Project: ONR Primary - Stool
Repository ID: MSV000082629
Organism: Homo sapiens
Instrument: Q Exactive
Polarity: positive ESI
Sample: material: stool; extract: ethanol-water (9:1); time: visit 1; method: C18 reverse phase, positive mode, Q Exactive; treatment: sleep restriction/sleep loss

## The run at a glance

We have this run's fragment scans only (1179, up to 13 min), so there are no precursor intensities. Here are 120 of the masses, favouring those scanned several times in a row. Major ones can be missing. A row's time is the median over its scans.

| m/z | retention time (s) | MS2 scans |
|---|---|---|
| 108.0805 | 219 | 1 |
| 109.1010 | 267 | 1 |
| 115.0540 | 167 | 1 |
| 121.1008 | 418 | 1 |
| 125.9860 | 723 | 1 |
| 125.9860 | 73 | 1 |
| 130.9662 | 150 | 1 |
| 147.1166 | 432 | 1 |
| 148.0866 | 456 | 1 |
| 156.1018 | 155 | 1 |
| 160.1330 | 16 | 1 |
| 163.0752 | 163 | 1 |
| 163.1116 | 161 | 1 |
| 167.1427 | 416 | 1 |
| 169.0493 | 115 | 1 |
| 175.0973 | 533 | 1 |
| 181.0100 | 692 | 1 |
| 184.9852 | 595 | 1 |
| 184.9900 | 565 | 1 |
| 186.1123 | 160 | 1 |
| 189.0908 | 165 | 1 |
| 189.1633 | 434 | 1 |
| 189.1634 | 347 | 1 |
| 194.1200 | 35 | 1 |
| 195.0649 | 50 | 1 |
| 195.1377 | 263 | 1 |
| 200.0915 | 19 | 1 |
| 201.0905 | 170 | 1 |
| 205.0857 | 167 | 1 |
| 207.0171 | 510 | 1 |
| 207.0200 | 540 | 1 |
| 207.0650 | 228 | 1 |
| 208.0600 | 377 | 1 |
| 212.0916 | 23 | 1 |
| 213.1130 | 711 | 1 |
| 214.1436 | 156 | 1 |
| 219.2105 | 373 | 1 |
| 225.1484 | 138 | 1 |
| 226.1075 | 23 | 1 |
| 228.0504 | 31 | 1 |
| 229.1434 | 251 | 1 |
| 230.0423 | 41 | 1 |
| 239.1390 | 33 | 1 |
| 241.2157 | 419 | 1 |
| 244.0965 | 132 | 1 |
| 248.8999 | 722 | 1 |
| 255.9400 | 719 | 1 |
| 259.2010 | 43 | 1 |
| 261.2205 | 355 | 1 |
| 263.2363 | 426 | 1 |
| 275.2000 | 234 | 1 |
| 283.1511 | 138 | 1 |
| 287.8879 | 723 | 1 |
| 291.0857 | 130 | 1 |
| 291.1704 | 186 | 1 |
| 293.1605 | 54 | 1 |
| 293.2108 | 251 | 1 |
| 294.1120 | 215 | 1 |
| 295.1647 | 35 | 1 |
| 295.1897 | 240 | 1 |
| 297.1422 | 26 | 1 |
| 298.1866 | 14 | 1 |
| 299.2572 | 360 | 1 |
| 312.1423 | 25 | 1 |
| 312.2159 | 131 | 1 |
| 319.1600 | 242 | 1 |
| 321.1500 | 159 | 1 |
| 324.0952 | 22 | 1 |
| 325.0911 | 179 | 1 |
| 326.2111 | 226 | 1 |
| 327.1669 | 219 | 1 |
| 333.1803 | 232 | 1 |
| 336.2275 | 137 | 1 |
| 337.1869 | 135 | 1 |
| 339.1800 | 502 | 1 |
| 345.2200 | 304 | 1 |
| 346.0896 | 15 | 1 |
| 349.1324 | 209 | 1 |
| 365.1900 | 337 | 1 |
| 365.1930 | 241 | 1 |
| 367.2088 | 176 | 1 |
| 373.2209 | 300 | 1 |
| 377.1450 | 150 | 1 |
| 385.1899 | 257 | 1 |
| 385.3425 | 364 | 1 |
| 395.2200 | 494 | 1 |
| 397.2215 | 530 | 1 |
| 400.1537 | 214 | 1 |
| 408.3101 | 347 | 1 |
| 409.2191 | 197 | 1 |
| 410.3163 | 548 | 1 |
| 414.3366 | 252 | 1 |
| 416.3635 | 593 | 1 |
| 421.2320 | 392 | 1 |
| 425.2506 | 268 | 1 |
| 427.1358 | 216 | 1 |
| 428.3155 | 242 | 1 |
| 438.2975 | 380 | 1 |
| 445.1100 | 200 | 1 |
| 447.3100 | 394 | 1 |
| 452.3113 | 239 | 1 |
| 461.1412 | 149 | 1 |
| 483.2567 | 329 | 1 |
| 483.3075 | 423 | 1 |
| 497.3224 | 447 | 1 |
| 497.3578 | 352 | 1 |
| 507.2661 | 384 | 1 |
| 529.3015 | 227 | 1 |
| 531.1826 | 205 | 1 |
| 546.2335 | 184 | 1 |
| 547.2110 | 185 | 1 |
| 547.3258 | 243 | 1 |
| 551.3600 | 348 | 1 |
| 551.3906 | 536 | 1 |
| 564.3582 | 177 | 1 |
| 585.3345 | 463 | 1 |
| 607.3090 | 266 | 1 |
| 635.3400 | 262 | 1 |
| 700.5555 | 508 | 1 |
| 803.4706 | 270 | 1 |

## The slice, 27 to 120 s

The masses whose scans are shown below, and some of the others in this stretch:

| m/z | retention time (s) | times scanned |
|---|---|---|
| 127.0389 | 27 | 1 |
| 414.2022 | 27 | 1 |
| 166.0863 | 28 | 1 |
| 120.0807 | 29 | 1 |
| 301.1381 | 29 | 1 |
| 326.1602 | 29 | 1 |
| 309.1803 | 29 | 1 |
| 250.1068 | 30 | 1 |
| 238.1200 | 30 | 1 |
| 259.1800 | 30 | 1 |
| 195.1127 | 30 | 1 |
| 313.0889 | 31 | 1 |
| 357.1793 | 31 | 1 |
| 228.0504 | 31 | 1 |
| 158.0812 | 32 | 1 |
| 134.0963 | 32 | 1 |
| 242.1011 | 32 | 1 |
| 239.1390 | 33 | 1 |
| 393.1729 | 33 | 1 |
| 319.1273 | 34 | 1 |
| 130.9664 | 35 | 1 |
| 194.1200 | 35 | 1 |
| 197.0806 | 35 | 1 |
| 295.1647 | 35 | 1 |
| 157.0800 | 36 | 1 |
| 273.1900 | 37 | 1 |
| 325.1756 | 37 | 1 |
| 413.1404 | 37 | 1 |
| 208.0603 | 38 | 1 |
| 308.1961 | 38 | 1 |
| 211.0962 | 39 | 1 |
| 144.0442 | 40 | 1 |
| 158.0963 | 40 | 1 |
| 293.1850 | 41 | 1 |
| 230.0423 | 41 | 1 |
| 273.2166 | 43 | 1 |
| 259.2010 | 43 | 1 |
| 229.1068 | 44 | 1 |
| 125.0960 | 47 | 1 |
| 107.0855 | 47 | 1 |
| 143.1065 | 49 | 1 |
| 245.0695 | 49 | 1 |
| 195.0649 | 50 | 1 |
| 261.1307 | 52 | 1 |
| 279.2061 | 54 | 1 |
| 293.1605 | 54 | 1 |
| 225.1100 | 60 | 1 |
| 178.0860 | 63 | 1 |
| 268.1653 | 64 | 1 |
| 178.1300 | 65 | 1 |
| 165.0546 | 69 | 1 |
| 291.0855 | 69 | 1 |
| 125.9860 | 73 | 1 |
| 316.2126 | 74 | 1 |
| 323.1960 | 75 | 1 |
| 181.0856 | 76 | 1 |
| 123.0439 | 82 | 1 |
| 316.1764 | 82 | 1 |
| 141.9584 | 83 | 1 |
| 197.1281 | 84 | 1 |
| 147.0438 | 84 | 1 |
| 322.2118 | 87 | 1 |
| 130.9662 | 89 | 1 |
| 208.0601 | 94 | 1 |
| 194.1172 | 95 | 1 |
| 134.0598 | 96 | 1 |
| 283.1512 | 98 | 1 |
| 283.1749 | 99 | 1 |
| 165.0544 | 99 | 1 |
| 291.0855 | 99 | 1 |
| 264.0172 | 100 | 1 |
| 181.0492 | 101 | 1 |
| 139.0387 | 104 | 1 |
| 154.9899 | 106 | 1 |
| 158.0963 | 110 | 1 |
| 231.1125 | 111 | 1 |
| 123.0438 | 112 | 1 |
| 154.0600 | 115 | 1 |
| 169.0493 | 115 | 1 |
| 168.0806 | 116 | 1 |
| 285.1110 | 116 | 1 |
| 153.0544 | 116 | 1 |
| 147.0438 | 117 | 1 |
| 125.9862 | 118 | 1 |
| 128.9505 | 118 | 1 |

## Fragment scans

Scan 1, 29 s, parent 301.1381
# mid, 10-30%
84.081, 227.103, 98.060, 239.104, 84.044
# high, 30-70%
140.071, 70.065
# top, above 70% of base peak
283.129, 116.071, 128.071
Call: C13H21N2O6+; most likely C13H20N2O6 as [M+H]+. No structure assigned. Confidence 0.80.
Annotated peaks:
- 70.065 = C4H8N+
- 84.044 = C4H6NO+
- 84.081 = C5H10N+
- 98.060 = C5H8NO+
- 116.071 = C5H10NO2+ loss of C8H11NO4
- 128.071 = C6H10NO2+ loss of C7H11NO4
- 140.071 = C7H10NO2+ loss of C6H11NO4
- 227.103 = C10H15N2O4+ loss of C3H6O2
- 283.129 = C13H19N2O5+ loss of H2O

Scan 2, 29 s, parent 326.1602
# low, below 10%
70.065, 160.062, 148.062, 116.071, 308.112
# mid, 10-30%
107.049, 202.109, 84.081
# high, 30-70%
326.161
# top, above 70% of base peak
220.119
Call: By mass alone: 160.062 C7H6N5+, 148.062 C6H6N5+, 107.049 C7H7O+, 84.081 C5H10N+, 70.065 C4H8N+. Candidate ion formulas, none certain: C17H20N5O2+ 0.47; C17H28NOS2+ 0.30. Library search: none.

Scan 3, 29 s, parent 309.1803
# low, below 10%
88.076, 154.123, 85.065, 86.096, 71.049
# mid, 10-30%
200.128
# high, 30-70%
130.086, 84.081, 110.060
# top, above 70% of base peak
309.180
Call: Best ion formula, uncertain: C16H25N2O4+. Confidence 0.81.
Annotated peaks:
- 71.049 = C4H7O+
- 84.081 = C5H10N+
- 85.065 = C5H9O+
- 86.096 = C5H12N+
- 88.076 = C4H10NO+
- 110.060 = C6H8NO+ loss of C10H17NO3
- 130.086 = C6H12NO2+ loss of C10H13NO2
- 154.123 = C9H16NO+ loss of C7H9NO3
- 200.128 = C10H18NO3+ loss of C6H7NO
- 309.180 = C16H25N2O4+ precursor

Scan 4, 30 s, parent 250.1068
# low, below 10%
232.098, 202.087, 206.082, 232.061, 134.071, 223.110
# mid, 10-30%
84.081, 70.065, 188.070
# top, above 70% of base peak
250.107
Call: Best ion formula, uncertain: C13H16NO4+. Confidence 0.70.
Annotated peaks:
- 70.065 = C4H8N+ loss of C9H8O4
- 84.081 = C5H10N+ loss of C8H6O4
- 188.070 = C11H10NO2+ loss of C2H6O2
- 202.087 = C12H12NO2+ loss of CH4O2
- 206.082 = C11H12NO3+ loss of C2H4O
- 250.107 = C13H16NO4+ precursor

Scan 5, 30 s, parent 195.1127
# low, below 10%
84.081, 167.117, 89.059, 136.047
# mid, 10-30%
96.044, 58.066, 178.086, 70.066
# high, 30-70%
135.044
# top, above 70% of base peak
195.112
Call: Best ion formula, uncertain: C10H15N2O2+. Confidence 0.86.
Annotated peaks:
- 58.066 = C3H8N+ loss of C7H7NO2
- 70.066 = C4H8N+ loss of C6H7NO2
- 84.081 = C5H10N+ loss of C5H5NO2
- 96.044 = C5H6NO+ loss of C5H9NO
- 135.044 = C8H7O2+ loss of C2H8N2
- 167.117 = C9H15N2O+ loss of CO
- 178.086 = C10H12NO2+ loss of NH3
- 195.112 = C10H15N2O2+ precursor

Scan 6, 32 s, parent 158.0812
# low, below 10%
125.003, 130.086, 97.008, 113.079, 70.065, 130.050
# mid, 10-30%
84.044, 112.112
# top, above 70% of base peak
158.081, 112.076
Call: Composition C7H12NO3+; not identified further. Confidence 1.00. Likely class: Carboxylic acids and derivatives.
Annotated peaks:
- 84.044 = C4H6NO+ loss of C3H6O2
- 112.076 = C6H10NO+ loss of CH2O2
- 130.086 = C6H12NO2+ loss of CO
- 158.081 = C7H12NO3+ precursor
Possible structures (probability):
- 2-(ethylamino)pentanedioic acid, CCNC(CCC(=O)O)C(=O)O as [M+H-H2O]+, p=10%
- 1-ethyl-5-oxopyrrolidine-2-carboxylic acid, CCN1C(=O)CCC1C(=O)O as [M+H]+, p=6%
- not listed, p=84%

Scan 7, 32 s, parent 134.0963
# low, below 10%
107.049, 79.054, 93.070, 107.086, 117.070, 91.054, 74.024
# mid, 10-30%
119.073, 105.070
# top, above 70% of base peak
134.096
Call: Composition C9H12N+; not identified further. Confidence 1.00.
Annotated peaks:
- 79.054 = C6H7+ loss of C3H5N
- 91.054 = C7H7+ loss of C2H5N
- 93.070 = C7H9+ loss of C2H3N
- 105.070 = C8H9+ loss of CH3N
- 107.086 = C8H11+ loss of HCN
- 117.070 = C9H9+ loss of NH3
- 119.073 = C8H9N+•
- 134.096 = C9H12N+ precursor

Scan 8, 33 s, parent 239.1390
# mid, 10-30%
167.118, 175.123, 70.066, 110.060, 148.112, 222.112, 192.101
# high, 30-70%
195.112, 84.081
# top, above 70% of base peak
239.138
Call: C12H19N2O3+; most likely C12H18N2O3 as [M+H]+. No structure assigned. Confidence 0.72.
Annotated peaks:
- 70.066 = C4H8N+ loss of C8H11NO3
- 84.081 = C5H10N+ loss of C7H9NO3
- 110.060 = C6H8NO+ loss of C6H11NO2
- 148.112 = C10H14N+ loss of C2H5NO3
- 167.118 = C9H15N2O+ loss of C3H4O2
- 175.123 = C11H15N2+ loss of CH2O2 + H2O
- 192.101 = C11H14NO2+ loss of CH5NO
- 195.112 = C10H15N2O2+ loss of C2H4O
- 222.112 = C12H16NO3+ loss of NH3
- 239.138 = C12H19N2O3+ precursor

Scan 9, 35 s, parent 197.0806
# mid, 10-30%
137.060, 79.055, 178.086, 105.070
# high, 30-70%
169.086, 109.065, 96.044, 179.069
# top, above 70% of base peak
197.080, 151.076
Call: Composition C10H13O4+; not identified further. Confidence 0.99.
Annotated peaks:
- 79.055 = C6H7+ loss of C4H6O4
- 105.070 = C8H9+ loss of C2H4O4
- 109.065 = C7H9O+ loss of C3H4O3
- 137.060 = C8H9O2+ loss of C2H4O2
- 151.076 = C9H11O2+ loss of CH2O2
- 169.086 = C9H13O3+ loss of CO
- 179.069 = C10H11O3+ loss of H2O
- 197.080 = C10H13O4+ precursor

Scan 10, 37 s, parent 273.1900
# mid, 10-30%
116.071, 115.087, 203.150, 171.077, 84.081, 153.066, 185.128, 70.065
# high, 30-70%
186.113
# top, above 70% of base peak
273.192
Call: C12H25N4O3+; most likely C12H24N4O3 as [M+H]+. No structure assigned. Confidence 0.71. Likely class: Carboxylic acids and derivatives.
Annotated peaks:
- 70.065 = C4H8N+
- 84.081 = C5H10N+ loss of C7H15N3O3
- 115.087 = C5H11N2O+ loss of C7H14N2O2
- 116.071 = C5H10NO2+ loss of C7H15N3O
- 171.077 = C7H11N2O3+ loss of C5H14N2
- 185.128 = C9H17N2O2+ loss of C3H8N2O
- 186.113 = C9H16NO3+ loss of C3H9N3
- 203.150 = C8H19N4O2+ loss of C4H6O
- 273.192 = C12H25N4O3+ precursor
Possible structures for C12H24N4O3 [M+H]+ (probability):
- CCCC(=O)NC(CCCNC(=N)N(C)C)C(=O)O (in silico), p=6%
- CCCC(=O)NC(CCCNC(=NC)NC)C(=O)O, p=5%
- not listed, p=89%

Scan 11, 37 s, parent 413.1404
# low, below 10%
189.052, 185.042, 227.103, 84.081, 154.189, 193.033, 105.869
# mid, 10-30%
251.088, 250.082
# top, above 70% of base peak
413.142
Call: Tentatively COc1cc(CC(O)CO)cc(OC)c1OC1OC(CO)C(O)C(O)C1O or a related isomer (C17H26O10, [M+Na]+). Confidence 0.61.
Annotated peaks:
- 185.042 = C6H10NaO5+
- 189.052 = C9H10NaO3+
- 250.082 = C11H15NaO5+•
- 251.088 = C11H16NaO5+ loss of C6H10O5
- 413.142 = C17H26NaO10+ precursor

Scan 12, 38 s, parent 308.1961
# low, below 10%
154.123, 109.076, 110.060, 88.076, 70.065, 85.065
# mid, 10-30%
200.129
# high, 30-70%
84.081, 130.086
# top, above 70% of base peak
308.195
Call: Best ion formula, uncertain: C16H26N3O3+. Confidence 0.82. Likely class: Carboxylic acids and derivatives.
Annotated peaks:
- 70.065 = C4H8N+
- 84.081 = C5H10N+
- 85.065 = C5H9O+
- 88.076 = C4H10NO+
- 109.076 = C6H9N2+ loss of C10H17NO3
- 110.060 = C6H8NO+ loss of C10H18N2O2
- 130.086 = C6H12NO2+ loss of C10H14N2O
- 154.123 = C9H16NO+ loss of C7H10N2O2
- 200.129 = C10H18NO3+ loss of C6H8N2
- 308.195 = C16H26N3O3+ precursor

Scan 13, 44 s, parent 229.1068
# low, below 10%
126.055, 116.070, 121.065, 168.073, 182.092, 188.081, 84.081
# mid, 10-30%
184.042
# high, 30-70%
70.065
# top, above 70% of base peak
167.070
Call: By mass alone: 70.065 C4H8N+. Formula: undetermined. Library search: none.

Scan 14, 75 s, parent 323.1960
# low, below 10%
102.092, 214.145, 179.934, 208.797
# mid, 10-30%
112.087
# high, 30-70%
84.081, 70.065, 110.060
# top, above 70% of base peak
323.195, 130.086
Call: Best ion formula, uncertain: C17H27N2O4+. Confidence 0.73.
Annotated peaks:
- 70.065 = C4H8N+
- 84.081 = C5H10N+
- 102.092 = C5H12NO+
- 110.060 = C6H8NO+
- 130.086 = C6H12NO2+ loss of C11H15NO2
- 214.145 = C14H18N2+•
- 323.195 = C17H27N2O4+ precursor

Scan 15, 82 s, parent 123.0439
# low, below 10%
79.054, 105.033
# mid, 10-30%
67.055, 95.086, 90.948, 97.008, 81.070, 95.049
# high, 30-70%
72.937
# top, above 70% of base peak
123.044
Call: C7H7O2+; most likely C7H6O2 as [M+H]+. No structure assigned.

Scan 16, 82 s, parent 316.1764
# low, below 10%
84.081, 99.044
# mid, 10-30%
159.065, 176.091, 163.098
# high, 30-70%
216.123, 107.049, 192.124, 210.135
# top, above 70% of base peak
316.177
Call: By mass alone: 163.098 C8H11N4+, 159.065 C7H11O4+, 107.049 C7H7O+, 99.044 C5H7O2+, 84.081 C5H10N+. Formula: undetermined. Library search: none.

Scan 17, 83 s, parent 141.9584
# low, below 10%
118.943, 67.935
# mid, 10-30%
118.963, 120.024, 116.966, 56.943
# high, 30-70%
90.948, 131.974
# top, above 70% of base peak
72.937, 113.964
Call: Likely inorganic or metal-containing ion. Confidence 0.80.

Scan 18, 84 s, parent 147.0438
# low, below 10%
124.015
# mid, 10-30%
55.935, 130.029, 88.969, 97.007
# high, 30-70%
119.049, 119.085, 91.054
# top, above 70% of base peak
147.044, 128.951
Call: Composition C9H7O2+; not identified further.

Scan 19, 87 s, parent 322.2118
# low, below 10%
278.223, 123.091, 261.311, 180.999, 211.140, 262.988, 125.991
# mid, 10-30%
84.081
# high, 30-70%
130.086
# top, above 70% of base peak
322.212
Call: Best ion formula, uncertain: C17H28N3O3+. Confidence 0.69.
Annotated peaks:
- 84.081 = C5H10N+
- 123.091 = C7H11N2+ loss of C10H17NO3
- 130.086 = C6H12NO2+ loss of C11H16N2O
- 278.223 = C16H28N3O+ loss of CO2
- 322.212 = C17H28N3O3+ precursor

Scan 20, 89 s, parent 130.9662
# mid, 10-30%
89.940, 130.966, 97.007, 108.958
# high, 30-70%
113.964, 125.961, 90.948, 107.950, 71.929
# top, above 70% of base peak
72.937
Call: Likely inorganic or metal-containing ion. Confidence 0.80.

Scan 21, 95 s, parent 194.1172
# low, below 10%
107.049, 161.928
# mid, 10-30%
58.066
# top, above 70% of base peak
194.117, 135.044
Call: C11H16NO2+; most likely C11H16NO2 as [M]+. No structure assigned. Confidence 0.88.
Annotated peaks:
- 58.066 = C3H8N+ loss of C8H8O2
- 135.044 = C8H7O2+ loss of C3H9N
- 194.117 = C11H16NO2+ precursor
Possible structures for C11H16NO2 [M]+ (probability):
- (4-carboxyphenyl)methyl-trimethylazanium, C[N+](C)(C)Cc1ccc(C(=O)O)cc1, p=54%
- (3-carboxyphenyl)methyl-trimethylazanium, C[N+](C)(C)Cc1cccc(C(=O)O)c1, p=6%
- not listed, p=40%

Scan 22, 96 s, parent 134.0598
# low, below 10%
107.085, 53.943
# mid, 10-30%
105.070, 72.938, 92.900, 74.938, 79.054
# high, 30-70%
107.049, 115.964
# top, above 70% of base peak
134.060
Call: Composition C8H8NO+; not identified further. A better scan would help confirm this.

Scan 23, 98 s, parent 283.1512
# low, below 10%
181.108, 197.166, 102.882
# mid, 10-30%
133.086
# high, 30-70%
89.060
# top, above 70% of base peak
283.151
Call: Best ion formula, uncertain: C13H24NaO5+. A better scan would help confirm this. Confidence 0.85.
Annotated peaks:
- 89.060 = C4H9O2+ loss of C9H15NaO3
- 133.086 = C6H13O3+ loss of C7H11NaO2
- 283.151 = C13H24NaO5+ precursor

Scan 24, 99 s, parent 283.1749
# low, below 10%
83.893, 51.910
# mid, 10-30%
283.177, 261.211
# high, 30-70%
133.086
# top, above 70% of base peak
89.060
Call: [M+H]+ of C12H26O7, probably Hexaethylene glycol, OCCOCCOCCOCCOCCOCCO. Confidence 0.90. Likely class: Organooxygen compounds.
Annotated peaks:
- 89.060 = C4H9O2+ (piece *CCOCCO)
- 133.086 = C6H13O3+ (piece *CCOCCOCCO)
- 283.177 = C12H27O7+ precursor
Possible structures for C12H26O7 [M+H]+ (probability):
- Hexaethylene glycol, OCCOCCOCCOCCOCCOCCO, p=90%
- not listed, p=10%

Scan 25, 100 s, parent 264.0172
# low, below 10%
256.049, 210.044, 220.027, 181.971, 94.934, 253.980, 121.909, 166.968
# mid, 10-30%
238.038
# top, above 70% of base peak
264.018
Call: Likely metal adduct ion. Confidence 0.68.

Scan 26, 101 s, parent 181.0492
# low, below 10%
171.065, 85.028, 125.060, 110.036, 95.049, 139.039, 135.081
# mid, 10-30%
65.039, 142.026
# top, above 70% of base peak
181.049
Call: [M+H-H2O]+ of C9H10O5; probably Syringic acid, COc1cc(C(=O)O)cc(OC)c1O or a near isomer. Confidence 0.72. Likely class: Benzene and substituted derivatives.
Annotated peaks:
- 65.039 = C5H5+ loss of C4H4O4
- 85.028 = C4H5O2+ loss of C5H4O2
- 95.049 = C6H7O+ loss of C3H2O3
- 110.036 = C6H6O2+•
- 125.060 = C7H9O2+ loss of C2O2
- 139.039 = C7H7O3+ loss of C2H2O
- 142.026 = C6H6O4+•
- 181.049 = C9H9O4+ precursor
Possible structures for C9H10O5 [M+H-H2O]+ (probability):
- Syringic acid, COc1cc(C(=O)O)cc(OC)c1O, p=44%
- 3-Hydroxy-4,5-dimethoxybenzoic acid, COc1cc(C(=O)O)cc(O)c1OC, p=4%
- not listed, p=52%

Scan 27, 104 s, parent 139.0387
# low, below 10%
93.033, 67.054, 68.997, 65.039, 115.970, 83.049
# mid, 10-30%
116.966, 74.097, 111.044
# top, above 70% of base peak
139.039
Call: Composition C7H7O3+; not identified further. Confidence 0.98.
Annotated peaks:
- 65.039 = C5H5+ loss of C2H2O3
- 67.054 = C5H7+ loss of C2O3
- 68.997 = C3HO2+ loss of C4H6O
- 83.049 = C5H7O+ loss of C2O2
- 93.033 = C6H5O+ loss of CH2O2
- 111.044 = C6H7O2+ loss of CO
- 139.039 = C7H7O3+ precursor
Possible structures for C7H6O3 [M+H]+ (probability):
- 3,6-dihydroxycyclohepta-2,4,6-trien-1-one, O=c1cc(O)ccc(O)c1, p=18%
- O=c1ccc(O)ccc1O (in silico), p=5%
- not listed, p=77%

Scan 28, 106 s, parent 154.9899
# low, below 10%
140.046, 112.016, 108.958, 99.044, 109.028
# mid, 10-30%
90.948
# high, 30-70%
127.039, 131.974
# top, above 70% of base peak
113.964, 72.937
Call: Likely inorganic or metal-containing ion. Confidence 0.80.

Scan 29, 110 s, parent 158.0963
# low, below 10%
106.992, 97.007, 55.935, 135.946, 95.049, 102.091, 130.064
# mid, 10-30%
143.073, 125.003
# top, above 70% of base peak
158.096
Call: Composition C11H12N+; not identified further. Possibly formed in the source.

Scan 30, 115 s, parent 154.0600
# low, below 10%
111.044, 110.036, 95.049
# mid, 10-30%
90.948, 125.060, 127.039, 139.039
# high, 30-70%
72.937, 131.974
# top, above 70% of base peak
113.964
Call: By mass alone: 111.044 C6H7O2+. Formula: undetermined. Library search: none.

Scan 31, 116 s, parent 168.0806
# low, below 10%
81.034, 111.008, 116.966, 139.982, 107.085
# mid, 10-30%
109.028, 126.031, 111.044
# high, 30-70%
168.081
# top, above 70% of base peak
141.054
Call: Best ion formula, uncertain: C12H10N+. A better scan would help confirm this. Much of the strong signal is not assigned to this ion.

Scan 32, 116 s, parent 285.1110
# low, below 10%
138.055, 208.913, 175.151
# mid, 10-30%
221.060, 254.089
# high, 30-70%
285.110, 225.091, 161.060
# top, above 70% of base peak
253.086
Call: Mass differences fit CH4O to 253.086, C2H4O2 to 225.091. Candidate ion formulas, none certain: C17H17O4+ 0.57; C12H18ClN4O2+ 0.18. The first would be C17H16O4 as [M+H]+. Under C17H17O4+: assigned product ions: 253.086 C16H13O3+, 225.091 C15H13O2+, 221.060 C15H9O2+, 161.060 C10H9O2+. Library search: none.

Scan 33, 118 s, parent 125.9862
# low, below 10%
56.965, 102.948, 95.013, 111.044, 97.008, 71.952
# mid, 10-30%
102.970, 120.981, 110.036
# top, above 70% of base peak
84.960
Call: Reads as calcium adduct ion (CaC3H4NO2+). Confidence 0.65.

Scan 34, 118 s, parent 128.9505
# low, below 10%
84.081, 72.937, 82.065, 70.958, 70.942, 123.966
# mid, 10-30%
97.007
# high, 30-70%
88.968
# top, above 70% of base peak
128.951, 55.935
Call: Likely inorganic or metal-containing ion. Confidence 0.80.

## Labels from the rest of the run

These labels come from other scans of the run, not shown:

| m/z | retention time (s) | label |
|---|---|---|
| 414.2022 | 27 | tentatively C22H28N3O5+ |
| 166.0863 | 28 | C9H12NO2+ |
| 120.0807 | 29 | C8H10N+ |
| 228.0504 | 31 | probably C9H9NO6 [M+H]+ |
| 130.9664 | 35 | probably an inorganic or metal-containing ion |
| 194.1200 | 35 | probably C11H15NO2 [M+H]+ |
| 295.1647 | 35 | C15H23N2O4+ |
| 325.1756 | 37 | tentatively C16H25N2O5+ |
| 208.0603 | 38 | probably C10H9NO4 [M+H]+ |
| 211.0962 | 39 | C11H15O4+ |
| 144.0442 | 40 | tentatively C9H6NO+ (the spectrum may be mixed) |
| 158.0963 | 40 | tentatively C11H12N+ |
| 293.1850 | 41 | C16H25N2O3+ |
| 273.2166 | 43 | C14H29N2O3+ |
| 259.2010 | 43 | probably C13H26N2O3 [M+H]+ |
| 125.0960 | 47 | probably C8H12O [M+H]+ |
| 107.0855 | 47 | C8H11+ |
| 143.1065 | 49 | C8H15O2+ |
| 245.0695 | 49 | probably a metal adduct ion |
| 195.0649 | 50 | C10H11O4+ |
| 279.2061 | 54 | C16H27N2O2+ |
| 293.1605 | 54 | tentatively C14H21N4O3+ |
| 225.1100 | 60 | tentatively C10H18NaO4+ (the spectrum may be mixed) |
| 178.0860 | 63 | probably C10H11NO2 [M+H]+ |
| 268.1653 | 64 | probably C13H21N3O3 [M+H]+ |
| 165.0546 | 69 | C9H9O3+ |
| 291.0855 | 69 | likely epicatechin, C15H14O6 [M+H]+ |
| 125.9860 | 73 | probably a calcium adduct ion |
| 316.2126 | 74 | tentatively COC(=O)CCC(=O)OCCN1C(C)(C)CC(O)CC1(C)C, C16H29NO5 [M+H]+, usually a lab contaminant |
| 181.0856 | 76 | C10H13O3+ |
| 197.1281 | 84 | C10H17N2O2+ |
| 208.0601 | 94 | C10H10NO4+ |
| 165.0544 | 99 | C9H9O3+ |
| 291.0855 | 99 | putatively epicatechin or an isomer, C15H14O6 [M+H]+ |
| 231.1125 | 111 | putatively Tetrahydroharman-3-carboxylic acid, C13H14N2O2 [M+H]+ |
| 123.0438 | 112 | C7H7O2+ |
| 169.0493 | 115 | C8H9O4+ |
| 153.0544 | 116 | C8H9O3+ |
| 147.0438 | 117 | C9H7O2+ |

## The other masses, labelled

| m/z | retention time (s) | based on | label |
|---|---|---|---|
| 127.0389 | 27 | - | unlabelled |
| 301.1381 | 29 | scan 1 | probably C13H20N2O6 [M+H]+ |
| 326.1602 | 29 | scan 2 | unlabelled |
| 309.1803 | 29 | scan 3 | tentatively C16H25N2O4+ |
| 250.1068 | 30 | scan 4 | tentatively C13H16NO4+ |
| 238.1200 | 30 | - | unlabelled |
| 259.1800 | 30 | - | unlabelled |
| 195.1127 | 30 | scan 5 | tentatively C10H15N2O2+ |
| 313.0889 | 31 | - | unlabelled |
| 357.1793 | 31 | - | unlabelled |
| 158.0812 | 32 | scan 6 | C7H12NO3+ |
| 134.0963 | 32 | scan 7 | C9H12N+ |
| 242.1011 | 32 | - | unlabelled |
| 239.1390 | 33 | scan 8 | probably C12H18N2O3 [M+H]+ |
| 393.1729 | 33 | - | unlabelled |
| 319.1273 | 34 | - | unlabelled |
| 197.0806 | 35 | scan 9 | C10H13O4+ |
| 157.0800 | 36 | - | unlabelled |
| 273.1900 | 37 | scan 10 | probably C12H24N4O3 [M+H]+ |
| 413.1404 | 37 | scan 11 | tentatively COc1cc(CC(O)CO)cc(OC)c1OC1OC(CO)C(O)C(O)C1O or an isomer, C17H26O10 [M+Na]+ |
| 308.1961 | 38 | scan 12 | tentatively C16H26N3O3+ |
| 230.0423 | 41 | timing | probably [M+Na]+ of the molecule that gives 208.0603 (C10H9NO4) |
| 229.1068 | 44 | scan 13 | unlabelled |
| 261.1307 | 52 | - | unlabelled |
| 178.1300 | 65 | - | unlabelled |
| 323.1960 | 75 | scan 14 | tentatively C17H27N2O4+ |
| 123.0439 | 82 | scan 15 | probably C7H6O2 [M+H]+ |
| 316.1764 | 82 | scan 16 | unlabelled |
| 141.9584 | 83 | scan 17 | probably an inorganic or metal-containing ion |
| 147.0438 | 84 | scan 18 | probably C9H7O2+ |
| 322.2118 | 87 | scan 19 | tentatively C17H28N3O3+ |
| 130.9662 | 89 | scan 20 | probably an inorganic or metal-containing ion |
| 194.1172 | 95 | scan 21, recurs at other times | probably C11H16NO2 [M]+ (perhaps background, or a peak's tail) |
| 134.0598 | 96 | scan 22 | probably C8H8NO+ |
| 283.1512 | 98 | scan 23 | tentatively C13H24NaO5+ |
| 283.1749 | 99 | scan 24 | likely Hexaethylene glycol, C12H26O7 [M+H]+, usually a lab contaminant |
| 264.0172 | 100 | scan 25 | probably a metal adduct ion |
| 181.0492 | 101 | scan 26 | likely Syringic acid or an isomer, C9H10O5 [M+H-H2O]+ |
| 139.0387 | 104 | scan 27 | C7H7O3+ |
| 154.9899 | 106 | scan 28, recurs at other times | probably an inorganic or metal-containing ion (perhaps background, or a peak's tail) |
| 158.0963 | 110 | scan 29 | probably C11H12N+ |
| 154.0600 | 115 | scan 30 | unlabelled |
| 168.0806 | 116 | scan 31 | tentatively C12H10N+ (the spectrum may be mixed) |
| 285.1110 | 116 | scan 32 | unlabelled |
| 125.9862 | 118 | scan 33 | probably a calcium adduct ion |
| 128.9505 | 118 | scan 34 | probably an inorganic or metal-containing ion |

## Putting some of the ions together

- At 38 s, 2 masses probably come from one molecule, C10H9NO4: 208.0603 [M+H]+ and 230.0423 [M+Na]+.